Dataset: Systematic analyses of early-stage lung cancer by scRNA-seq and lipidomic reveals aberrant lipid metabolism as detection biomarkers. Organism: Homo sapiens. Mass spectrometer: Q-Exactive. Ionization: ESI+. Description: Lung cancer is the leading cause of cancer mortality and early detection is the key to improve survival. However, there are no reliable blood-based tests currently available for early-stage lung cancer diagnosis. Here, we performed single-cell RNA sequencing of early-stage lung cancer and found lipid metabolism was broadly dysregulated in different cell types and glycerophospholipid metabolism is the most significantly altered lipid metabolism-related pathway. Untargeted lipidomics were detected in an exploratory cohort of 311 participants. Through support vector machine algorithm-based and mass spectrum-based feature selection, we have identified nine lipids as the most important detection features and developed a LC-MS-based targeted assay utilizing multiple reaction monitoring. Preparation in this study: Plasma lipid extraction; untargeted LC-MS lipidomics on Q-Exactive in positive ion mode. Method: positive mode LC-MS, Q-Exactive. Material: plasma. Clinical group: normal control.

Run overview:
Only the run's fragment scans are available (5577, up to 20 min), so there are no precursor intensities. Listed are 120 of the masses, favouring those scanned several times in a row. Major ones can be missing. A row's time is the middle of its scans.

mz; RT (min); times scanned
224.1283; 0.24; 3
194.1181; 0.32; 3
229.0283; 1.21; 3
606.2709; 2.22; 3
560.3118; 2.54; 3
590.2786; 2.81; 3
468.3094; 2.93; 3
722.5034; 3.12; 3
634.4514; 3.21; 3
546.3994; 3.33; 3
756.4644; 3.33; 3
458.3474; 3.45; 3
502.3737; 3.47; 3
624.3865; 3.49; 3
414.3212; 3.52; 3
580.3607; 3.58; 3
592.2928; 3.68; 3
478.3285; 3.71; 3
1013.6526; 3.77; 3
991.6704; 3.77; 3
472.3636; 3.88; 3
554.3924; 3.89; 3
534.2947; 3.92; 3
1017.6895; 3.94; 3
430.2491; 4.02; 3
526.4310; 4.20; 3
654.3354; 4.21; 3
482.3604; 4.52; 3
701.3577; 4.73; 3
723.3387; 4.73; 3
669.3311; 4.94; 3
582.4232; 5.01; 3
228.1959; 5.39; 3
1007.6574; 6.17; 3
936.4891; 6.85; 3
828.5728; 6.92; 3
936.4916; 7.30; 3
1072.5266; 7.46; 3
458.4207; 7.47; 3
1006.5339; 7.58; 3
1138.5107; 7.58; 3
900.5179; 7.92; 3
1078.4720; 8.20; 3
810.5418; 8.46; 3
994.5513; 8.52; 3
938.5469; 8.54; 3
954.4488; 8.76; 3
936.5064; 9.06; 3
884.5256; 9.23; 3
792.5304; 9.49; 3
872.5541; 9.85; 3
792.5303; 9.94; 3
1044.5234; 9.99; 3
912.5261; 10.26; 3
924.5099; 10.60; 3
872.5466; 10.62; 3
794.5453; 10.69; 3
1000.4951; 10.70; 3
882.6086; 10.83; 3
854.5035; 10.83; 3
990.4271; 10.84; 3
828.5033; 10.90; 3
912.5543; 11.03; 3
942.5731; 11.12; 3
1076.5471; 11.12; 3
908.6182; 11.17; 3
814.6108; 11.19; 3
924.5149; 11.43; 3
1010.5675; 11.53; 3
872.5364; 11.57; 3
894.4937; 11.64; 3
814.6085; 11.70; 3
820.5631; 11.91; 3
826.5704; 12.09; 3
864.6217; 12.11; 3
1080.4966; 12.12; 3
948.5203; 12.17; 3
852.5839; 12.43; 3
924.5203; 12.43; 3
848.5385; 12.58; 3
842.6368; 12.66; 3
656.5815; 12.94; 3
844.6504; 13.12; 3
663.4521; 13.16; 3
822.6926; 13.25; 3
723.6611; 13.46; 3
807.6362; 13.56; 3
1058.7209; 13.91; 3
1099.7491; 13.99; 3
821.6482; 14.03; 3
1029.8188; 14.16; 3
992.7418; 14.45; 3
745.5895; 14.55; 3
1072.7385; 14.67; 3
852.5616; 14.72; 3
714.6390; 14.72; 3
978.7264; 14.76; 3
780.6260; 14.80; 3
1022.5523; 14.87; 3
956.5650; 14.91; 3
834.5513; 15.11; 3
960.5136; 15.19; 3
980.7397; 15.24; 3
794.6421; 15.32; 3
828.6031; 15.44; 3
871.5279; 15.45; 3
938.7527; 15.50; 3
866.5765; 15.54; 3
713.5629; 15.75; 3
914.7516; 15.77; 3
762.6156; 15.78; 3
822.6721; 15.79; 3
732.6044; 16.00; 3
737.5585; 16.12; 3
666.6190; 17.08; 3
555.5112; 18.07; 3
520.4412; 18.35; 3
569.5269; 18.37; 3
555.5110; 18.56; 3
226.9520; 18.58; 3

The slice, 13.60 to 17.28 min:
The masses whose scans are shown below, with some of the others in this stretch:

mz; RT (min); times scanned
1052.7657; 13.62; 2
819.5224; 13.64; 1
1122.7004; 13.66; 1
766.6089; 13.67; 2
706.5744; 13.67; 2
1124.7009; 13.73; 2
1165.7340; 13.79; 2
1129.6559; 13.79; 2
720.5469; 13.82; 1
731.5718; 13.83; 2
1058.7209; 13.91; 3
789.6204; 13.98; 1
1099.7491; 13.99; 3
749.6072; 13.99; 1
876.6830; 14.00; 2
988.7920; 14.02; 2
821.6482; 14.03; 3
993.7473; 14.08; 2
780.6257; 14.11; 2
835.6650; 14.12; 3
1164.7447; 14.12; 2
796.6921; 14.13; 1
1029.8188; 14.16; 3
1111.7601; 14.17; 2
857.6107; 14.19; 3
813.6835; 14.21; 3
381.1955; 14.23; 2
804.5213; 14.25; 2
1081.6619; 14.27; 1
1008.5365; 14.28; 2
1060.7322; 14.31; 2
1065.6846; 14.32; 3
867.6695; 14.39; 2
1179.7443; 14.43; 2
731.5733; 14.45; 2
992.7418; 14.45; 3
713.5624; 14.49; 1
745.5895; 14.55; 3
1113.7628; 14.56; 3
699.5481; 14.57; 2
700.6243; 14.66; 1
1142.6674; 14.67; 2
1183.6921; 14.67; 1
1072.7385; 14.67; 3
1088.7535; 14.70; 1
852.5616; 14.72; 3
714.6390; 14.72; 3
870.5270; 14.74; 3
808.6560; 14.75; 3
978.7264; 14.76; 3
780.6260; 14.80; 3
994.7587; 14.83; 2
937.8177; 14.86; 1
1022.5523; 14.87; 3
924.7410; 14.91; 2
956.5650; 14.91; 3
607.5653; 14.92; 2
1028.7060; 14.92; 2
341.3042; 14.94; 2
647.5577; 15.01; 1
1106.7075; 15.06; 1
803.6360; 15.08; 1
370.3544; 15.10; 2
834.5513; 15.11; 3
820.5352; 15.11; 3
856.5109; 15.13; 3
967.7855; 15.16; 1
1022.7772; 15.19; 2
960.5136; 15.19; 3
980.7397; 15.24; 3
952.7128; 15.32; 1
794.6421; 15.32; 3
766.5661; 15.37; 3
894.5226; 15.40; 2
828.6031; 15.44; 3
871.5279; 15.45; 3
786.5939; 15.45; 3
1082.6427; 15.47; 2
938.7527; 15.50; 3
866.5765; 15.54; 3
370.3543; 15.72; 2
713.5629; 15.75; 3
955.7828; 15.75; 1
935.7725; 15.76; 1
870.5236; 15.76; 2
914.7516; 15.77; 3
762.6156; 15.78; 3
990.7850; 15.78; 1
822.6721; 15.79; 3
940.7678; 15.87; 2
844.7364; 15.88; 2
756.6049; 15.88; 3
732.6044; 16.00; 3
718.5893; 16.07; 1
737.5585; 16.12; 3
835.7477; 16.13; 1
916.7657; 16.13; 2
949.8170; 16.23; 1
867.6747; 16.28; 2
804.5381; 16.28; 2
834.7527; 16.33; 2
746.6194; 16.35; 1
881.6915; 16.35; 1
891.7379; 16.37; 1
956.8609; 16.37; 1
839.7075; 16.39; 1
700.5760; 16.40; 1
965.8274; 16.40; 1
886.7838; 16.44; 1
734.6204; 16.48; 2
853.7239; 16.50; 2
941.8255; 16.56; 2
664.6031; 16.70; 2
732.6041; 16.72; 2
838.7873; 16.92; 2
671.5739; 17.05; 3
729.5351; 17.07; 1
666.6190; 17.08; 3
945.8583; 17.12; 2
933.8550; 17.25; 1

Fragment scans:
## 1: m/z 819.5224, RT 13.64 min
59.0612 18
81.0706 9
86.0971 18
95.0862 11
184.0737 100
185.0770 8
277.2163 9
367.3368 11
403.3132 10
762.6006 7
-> By mass alone: 95.0862 C7H11+, 86.0971 C5H12N+, 81.0706 C6H9+, 59.0612 C2H7N2+. No formula scored well. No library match.

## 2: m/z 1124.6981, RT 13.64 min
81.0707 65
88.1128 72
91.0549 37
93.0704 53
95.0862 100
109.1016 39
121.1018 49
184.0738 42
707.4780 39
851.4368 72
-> By mass alone: 121.1018 C9H13+, 109.1016 C8H13+, 95.0862 C7H11+, 93.0704 C7H9+, 91.0549 C7H7+, 88.1128 C5H14N+, 81.0707 C6H9+. No formula scored well. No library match.

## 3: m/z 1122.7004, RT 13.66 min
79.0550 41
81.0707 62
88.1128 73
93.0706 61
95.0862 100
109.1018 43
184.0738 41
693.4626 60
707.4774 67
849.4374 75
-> By mass alone: 109.1018 C8H13+, 95.0862 C7H11+, 93.0706 C7H9+, 88.1128 C5H14N+, 81.0707 C6H9+, 79.0550 C6H7+. No formula scored well. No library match.

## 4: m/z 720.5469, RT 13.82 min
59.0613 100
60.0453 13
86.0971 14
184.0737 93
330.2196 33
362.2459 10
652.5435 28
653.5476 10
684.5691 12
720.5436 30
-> By mass alone: 86.0971 C5H12N+, 60.0453 C2H6NO+, 59.0613 C2H7N2+. No formula scored well. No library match.

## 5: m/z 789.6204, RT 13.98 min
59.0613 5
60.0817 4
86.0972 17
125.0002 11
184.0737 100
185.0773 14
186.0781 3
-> By mass alone: 86.0972 C5H12N+, 59.0613 C2H7N2+. No formula scored well. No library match.

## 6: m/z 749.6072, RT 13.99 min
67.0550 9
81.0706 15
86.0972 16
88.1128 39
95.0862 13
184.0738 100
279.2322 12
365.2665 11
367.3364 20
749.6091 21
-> By mass alone: 95.0862 C7H11+, 88.1128 C5H14N+, 86.0972 C5H12N+, 81.0706 C6H9+, 67.0550 C5H7+. No formula scored well. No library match.

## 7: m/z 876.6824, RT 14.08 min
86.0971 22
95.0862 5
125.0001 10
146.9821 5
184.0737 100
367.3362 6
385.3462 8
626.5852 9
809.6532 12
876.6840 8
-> Probably PC O-44:6, C52H94NO7P, as [M+H]+. (p = 0.74).
Assigned peaks: 86.0971 = C5H12N+; 95.0862 = C7H11+; 125.0001 = C2H6O4P+; 367.3362 = C27H43+; 385.3462 = C27H45O+; 876.6840 = C52H95NO7P+ precursor

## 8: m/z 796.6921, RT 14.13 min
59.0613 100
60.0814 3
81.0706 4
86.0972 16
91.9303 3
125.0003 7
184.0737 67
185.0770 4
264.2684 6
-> By mass alone: 86.0972 C5H12N+, 59.0613 C2H7N2+. No formula scored well. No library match.

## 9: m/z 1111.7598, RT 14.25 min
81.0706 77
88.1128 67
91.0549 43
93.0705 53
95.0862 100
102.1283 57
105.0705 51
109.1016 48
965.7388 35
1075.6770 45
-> By mass alone: 109.1016 C8H13+, 105.0705 C8H9+, 102.1283 C6H16N+, 95.0862 C7H11+, 93.0705 C7H9+, 91.0549 C7H7+, 88.1128 C5H14N+, 81.0706 C6H9+. No formula scored well. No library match.

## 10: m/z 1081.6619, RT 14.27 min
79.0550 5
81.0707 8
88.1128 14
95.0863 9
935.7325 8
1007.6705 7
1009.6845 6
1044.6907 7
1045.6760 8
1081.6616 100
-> Losses from the precursor: C2H2O3 to 1007.6705. By mass alone: 95.0863 C7H11+, 88.1128 C5H14N+, 81.0707 C6H9+, 79.0550 C6H7+. No formula scored well. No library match.

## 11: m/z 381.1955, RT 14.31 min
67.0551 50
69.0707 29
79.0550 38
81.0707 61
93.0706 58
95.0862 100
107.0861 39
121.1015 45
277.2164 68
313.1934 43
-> By mass alone: 121.1015 C9H13+, 107.0861 C8H11+, 95.0862 C7H11+, 93.0706 C7H9+, 81.0707 C6H9+, 79.0550 C6H7+, 69.0707 C5H9+, 67.0551 C5H7+. Tentative formulas, best first: C18H29N4O3S+ 0.17. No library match.

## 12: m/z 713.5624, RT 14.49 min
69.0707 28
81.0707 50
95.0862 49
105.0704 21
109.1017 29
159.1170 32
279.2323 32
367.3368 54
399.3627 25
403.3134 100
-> By mass alone: 109.1017 C8H13+, 105.0704 C8H9+, 95.0862 C7H11+, 81.0707 C6H9+, 69.0707 C5H9+. No formula scored well. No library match.

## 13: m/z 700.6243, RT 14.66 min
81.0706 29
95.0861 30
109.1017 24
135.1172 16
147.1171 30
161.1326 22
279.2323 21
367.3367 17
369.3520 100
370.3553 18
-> Likely formula C45H78O4 ([M+NH4]+, ion C45H82NO4+). (p = 0.80).
Assigned peaks: 81.0706 = C6H9+; 95.0861 = C7H11+; 109.1017 = C8H13+; 135.1172 = C10H15+; 147.1171 = C11H15+; 161.1326 = C12H17+; 279.2323 = C18H31O2+; 367.3367 = C27H43+; 369.3520 = C27H45+

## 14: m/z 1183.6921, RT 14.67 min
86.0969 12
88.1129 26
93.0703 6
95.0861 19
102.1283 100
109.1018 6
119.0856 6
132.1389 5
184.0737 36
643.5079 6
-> By mass alone: 132.1389 C7H18NO+, 119.0856 C9H11+, 109.1018 C8H13+, 102.1283 C6H16N+, 95.0861 C7H11+, 93.0703 C7H9+, 88.1129 C5H14N+, 86.0969 C5H12N+. No formula scored well. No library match.

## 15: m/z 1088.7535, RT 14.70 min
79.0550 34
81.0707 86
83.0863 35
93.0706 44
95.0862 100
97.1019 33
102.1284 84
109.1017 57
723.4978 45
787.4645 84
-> By mass alone: 109.1017 C8H13+, 102.1284 C6H16N+, 97.1019 C7H13+, 95.0862 C7H11+, 93.0706 C7H9+, 83.0863 C6H11+, 81.0707 C6H9+, 79.0550 C6H7+. No formula scored well. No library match.

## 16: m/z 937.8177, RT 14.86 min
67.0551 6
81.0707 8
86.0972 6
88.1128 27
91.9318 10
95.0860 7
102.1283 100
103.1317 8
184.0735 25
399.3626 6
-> By mass alone: 102.1283 C6H16N+, 95.0860 C7H11+, 88.1128 C5H14N+, 86.0972 C5H12N+, 81.0707 C6H9+, 67.0551 C5H7+. No formula scored well. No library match.

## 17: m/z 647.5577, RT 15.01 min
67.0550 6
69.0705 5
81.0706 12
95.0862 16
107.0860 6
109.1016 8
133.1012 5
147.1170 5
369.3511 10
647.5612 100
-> Tentative composition C39H76NaO5+.
Assigned peaks: 67.0550 = C5H7+; 69.0705 = C5H9+; 81.0706 = C6H9+; 95.0862 = C7H11+; 107.0860 = C8H11+; 109.1016 = C8H13+; 133.1012 = C10H13+; 147.1170 = C11H15+; 647.5612 = C39H76NaO5+ precursor

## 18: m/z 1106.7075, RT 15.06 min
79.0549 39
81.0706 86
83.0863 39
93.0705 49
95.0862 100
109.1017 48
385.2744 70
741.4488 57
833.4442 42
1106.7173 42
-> By mass alone: 109.1017 C8H13+, 95.0862 C7H11+, 93.0705 C7H9+, 83.0863 C6H11+, 81.0706 C6H9+, 79.0549 C6H7+. No formula scored well. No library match.

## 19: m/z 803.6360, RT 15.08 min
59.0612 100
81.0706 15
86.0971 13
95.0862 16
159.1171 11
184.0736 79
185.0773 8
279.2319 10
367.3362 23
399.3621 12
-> By mass alone: 159.1171 C12H15+, 95.0862 C7H11+, 86.0971 C5H12N+, 81.0706 C6H9+, 59.0612 C2H7N2+. No formula scored well. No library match.

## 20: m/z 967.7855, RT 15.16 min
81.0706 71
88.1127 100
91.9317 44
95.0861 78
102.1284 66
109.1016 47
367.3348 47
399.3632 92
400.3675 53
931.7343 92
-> By mass alone: 109.1016 C8H13+, 102.1284 C6H16N+, 95.0861 C7H11+, 88.1127 C5H14N+, 81.0706 C6H9+. No formula scored well. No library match.

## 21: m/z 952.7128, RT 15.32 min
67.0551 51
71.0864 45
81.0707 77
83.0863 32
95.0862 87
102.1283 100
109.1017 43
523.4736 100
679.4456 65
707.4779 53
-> By mass alone: 109.1017 C8H13+, 102.1283 C6H16N+, 95.0862 C7H11+, 83.0863 C6H11+, 81.0707 C6H9+, 71.0864 C5H11+, 67.0551 C5H7+. No formula scored well. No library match.

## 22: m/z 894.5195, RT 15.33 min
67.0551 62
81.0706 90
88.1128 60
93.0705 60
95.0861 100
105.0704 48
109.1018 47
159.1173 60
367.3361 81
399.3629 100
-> By mass alone: 159.1173 C12H15+, 109.1018 C8H13+, 105.0704 C8H9+, 95.0861 C7H11+, 93.0705 C7H9+, 88.1128 C5H14N+, 81.0706 C6H9+, 67.0551 C5H7+. No formula scored well. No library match.

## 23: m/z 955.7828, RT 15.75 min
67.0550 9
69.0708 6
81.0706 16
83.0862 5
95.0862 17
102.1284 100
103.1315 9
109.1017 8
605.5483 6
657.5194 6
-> By mass alone: 109.1017 C8H13+, 102.1284 C6H16N+, 95.0862 C7H11+, 83.0862 C6H11+, 81.0706 C6H9+, 69.0708 C5H9+, 67.0550 C5H7+. No formula scored well. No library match.

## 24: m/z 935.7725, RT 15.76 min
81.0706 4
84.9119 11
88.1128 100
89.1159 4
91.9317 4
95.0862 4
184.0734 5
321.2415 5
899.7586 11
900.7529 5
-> Losses from the precursor: 2 H2O to 899.7586. By mass alone: 88.1128 C5H14N+. No formula scored well. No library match.

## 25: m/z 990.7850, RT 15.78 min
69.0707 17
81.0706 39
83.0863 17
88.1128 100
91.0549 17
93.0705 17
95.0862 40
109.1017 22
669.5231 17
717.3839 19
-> By mass alone: 109.1017 C8H13+, 95.0862 C7H11+, 93.0705 C7H9+, 91.0549 C7H7+, 88.1128 C5H14N+, 83.0863 C6H11+, 81.0706 C6H9+, 69.0707 C5H9+. No formula scored well. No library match.

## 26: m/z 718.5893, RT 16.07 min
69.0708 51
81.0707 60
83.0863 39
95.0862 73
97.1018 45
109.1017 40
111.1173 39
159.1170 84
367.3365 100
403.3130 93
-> By mass alone: 159.1170 C12H15+, 111.1173 C8H15+, 109.1017 C8H13+, 97.1018 C7H13+, 95.0862 C7H11+, 83.0863 C6H11+, 81.0707 C6H9+, 69.0708 C5H9+. Tentative formulas, best first: C44H81NO4P+ 0.15. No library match.

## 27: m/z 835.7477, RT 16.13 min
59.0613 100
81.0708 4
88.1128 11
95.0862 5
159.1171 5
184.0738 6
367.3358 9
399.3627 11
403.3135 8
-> By mass alone: 159.1171 C12H15+, 88.1128 C5H14N+, 59.0613 C2H7N2+. No formula scored well. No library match.

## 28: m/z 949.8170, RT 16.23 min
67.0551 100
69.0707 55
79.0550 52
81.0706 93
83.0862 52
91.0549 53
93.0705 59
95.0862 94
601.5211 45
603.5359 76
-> By mass alone: 95.0862 C7H11+, 93.0705 C7H9+, 91.0549 C7H7+, 83.0862 C6H11+, 81.0706 C6H9+, 79.0550 C6H7+, 69.0707 C5H9+, 67.0551 C5H7+. No formula scored well. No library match. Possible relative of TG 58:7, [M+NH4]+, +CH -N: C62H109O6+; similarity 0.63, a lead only.

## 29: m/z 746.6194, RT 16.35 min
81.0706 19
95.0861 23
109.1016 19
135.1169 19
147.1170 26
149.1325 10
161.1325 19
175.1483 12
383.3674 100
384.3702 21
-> By mass alone: 147.1170 C11H15+, 135.1169 C10H15+, 109.1016 C8H13+, 95.0861 C7H11+, 81.0706 C6H9+. No formula scored well. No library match.

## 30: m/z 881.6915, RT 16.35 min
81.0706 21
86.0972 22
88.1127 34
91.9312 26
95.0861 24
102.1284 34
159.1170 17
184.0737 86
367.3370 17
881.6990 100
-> By mass alone: 102.1284 C6H16N+, 95.0861 C7H11+, 88.1127 C5H14N+, 86.0972 C5H12N+, 81.0706 C6H9+. No formula scored well. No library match.

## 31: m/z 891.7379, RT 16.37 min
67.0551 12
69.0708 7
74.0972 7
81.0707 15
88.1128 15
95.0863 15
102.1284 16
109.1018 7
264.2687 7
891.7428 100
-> Composition C56H100NaO6+; not identified further. (p = 0.97). Class: Glycerolipids.
Assigned peaks: 67.0551 = C5H7+; 69.0708 = C5H9+; 81.0707 = C6H9+; 95.0863 = C7H11+; 109.1018 = C8H13+; 891.7428 = C56H100NaO6+ precursor

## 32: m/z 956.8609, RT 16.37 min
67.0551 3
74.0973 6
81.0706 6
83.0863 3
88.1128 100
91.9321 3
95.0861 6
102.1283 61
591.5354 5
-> Tentative composition C61H114NO6+. A better scan would help confirm this. (p = 0.84).
Assigned peaks: 81.0706 = C6H9+; 95.0861 = C7H11+; 591.5354 = C38H71O4+

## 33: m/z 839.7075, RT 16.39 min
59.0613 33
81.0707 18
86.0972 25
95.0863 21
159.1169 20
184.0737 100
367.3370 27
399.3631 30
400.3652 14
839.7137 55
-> By mass alone: 95.0863 C7H11+, 86.0972 C5H12N+, 81.0707 C6H9+, 59.0613 C2H7N2+. No formula scored well. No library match.

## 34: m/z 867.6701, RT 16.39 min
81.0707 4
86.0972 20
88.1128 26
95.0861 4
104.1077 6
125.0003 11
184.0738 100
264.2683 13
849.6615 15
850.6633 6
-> Losses from the precursor: H2O to 849.6615. By mass alone: 104.1077 C5H14NO+, 88.1128 C5H14N+, 86.0972 C5H12N+. No formula scored well. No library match.

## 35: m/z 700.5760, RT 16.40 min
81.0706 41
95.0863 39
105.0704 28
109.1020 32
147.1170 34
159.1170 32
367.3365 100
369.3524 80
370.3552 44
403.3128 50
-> By mass alone: 159.1170 C12H15+, 147.1170 C11H15+, 109.1020 C8H13+, 105.0704 C8H9+, 95.0863 C7H11+, 81.0706 C6H9+. No formula scored well. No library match.

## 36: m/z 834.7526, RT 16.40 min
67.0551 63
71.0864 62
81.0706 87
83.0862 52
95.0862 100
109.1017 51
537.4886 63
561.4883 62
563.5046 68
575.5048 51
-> [M+NH4]+ of TG 49:2, C52H96O6 (rule-based lipid annotation).
Assigned peaks: 67.0551 = C5H7+; 71.0864 = C5H11+; 81.0706 = C6H9+; 83.0862 = C6H11+; 95.0862 = C7H11+; 109.1017 = C8H13+; 537.4886 = C34H65O4+; 561.4883 = C36H65O4+; 563.5046 = C36H67O4+; 575.5048 = C37H67O4+

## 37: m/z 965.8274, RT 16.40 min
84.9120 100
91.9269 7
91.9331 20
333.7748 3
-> Tentative composition C61H109N2O6+. Another ion of the same compound would help confirm this. Some main peaks are unassigned, so the spectrum may be mixed.

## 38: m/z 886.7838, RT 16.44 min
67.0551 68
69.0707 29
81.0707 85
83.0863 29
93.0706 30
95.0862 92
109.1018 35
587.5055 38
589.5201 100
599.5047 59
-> triacylglycerol; TG 53:4; C56H100O6; [M+NH4]+.
Assigned peaks: 67.0551 = C5H7+; 69.0707 = C5H9+; 81.0707 = C6H9+; 83.0863 = C6H11+; 93.0706 = C7H9+; 95.0862 = C7H11+; 109.1018 = C8H13+; 587.5055 = C38H67O4+; 589.5201 = C38H69O4+; 599.5047 = C39H67O4+

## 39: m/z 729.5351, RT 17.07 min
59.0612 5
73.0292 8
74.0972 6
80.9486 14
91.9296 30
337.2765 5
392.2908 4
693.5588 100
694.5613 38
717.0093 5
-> Likely formula C44H79ClO3 ([M+K]+, ion C44H79ClKO3+). Another ion of the same compound would help confirm this. (p = 0.73).
Assigned peaks: 73.0292 = C3H5O2+; 337.2765 = C21H37O3+; 693.5588 = C44H78KO3+ (loss of HCl)

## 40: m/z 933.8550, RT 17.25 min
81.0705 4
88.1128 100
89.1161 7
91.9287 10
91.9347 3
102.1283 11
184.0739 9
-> Tentative composition C58H113N2O6+. Another ion of the same compound would help confirm this. (p = 0.87).
Assigned peaks: 88.1128 = C5H14N+; 102.1283 = C6H16N+

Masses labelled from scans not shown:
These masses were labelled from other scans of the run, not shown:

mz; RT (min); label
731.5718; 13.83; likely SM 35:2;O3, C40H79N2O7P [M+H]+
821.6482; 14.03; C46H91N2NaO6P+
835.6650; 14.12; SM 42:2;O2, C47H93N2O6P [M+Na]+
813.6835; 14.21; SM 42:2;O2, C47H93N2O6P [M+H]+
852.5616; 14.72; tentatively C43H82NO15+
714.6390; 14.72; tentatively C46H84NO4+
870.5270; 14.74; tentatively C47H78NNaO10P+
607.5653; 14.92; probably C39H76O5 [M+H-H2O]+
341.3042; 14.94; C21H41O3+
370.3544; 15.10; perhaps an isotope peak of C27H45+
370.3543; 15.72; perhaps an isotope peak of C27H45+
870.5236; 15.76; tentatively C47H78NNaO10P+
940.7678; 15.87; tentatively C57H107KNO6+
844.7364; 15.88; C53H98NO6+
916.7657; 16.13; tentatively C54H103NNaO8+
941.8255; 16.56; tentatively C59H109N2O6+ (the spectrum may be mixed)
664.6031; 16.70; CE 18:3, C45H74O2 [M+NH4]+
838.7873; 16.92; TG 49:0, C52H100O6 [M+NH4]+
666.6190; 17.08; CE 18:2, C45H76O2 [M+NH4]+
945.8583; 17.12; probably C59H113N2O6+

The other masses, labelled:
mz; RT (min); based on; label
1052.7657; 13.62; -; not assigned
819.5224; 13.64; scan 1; not assigned
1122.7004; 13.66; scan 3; not assigned
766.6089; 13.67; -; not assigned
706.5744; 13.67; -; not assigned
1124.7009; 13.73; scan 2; not assigned
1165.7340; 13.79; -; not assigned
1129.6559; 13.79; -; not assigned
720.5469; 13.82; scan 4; not assigned
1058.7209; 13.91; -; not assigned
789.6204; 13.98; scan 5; not assigned
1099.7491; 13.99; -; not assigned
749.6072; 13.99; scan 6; not assigned
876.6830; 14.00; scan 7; likely PC O-44:6, C52H94NO7P [M+H]+
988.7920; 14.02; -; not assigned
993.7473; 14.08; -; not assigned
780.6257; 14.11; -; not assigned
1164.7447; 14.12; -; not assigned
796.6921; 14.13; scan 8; not assigned
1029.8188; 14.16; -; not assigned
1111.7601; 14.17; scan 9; not assigned
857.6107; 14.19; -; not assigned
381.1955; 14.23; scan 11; not assigned
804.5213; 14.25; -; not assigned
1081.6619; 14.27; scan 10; not assigned
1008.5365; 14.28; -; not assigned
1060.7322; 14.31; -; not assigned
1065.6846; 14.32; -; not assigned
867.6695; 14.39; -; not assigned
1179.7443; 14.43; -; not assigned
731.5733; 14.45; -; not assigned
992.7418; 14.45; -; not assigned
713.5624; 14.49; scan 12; not assigned
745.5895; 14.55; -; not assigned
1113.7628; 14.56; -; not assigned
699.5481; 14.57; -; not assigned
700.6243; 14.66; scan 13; probably C45H78O4 [M+NH4]+
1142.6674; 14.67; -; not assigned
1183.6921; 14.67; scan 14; not assigned
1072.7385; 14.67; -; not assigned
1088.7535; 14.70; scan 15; not assigned
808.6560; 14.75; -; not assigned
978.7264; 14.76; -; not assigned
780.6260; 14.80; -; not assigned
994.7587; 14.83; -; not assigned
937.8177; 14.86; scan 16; not assigned
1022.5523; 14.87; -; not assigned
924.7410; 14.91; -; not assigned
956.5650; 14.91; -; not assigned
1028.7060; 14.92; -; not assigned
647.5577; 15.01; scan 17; tentatively C39H76NaO5+
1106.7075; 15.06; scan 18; not assigned
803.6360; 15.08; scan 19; not assigned
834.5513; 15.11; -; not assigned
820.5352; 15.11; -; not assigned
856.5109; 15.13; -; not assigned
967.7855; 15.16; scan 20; not assigned
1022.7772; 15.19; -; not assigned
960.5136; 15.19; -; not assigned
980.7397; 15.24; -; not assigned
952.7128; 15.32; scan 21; not assigned
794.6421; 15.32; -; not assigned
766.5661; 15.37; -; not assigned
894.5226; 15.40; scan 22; not assigned
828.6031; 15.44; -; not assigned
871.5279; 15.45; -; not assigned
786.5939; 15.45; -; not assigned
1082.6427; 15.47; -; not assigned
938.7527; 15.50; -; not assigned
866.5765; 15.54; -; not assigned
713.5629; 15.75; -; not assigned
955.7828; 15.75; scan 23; not assigned
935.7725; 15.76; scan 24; not assigned
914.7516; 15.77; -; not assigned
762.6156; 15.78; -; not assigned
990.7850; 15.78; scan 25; not assigned
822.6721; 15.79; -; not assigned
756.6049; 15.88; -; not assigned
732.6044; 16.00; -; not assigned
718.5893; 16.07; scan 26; not assigned
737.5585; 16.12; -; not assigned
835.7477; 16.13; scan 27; not assigned
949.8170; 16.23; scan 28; not assigned
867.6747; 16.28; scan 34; not assigned
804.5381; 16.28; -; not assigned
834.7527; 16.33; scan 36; TG 49:2, C52H96O6 [M+NH4]+
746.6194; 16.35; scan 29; not assigned
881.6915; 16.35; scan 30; not assigned
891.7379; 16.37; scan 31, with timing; probably [M+Na]+ of the molecule that gives 886.7838 (TG 53:4)
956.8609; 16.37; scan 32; tentatively C61H114NO6+
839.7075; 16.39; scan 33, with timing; probably [M+Na]+ of the molecule that gives 834.7527 (TG 49:2)
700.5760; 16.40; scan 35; not assigned
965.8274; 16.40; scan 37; tentatively C61H109N2O6+ (the spectrum may be mixed)
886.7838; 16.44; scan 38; TG 53:4, C56H100O6 [M+NH4]+
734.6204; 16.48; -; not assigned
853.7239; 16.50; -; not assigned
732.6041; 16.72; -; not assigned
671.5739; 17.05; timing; probably [M+Na]+ of the molecule that gives 666.6190 (CE 18:2)
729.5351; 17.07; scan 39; probably C44H79ClO3 [M+K]+
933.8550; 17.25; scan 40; tentatively C58H113N2O6+

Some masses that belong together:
- At 16.33 min, 2 masses probably come from one molecule, TG 49:2 (C52H96O6): 834.7527 [M+NH4]+ and 839.7075 [M+Na]+.
- At 16.44 min, 2 masses probably come from one molecule, TG 53:4 (C56H100O6): 886.7838 [M+NH4]+ and 891.7379 [M+Na]+.
- At 17.08 min, 2 masses probably come from one molecule, CE 18:2 (C45H76O2): 666.6190 [M+NH4]+ and 671.5739 [M+Na]+.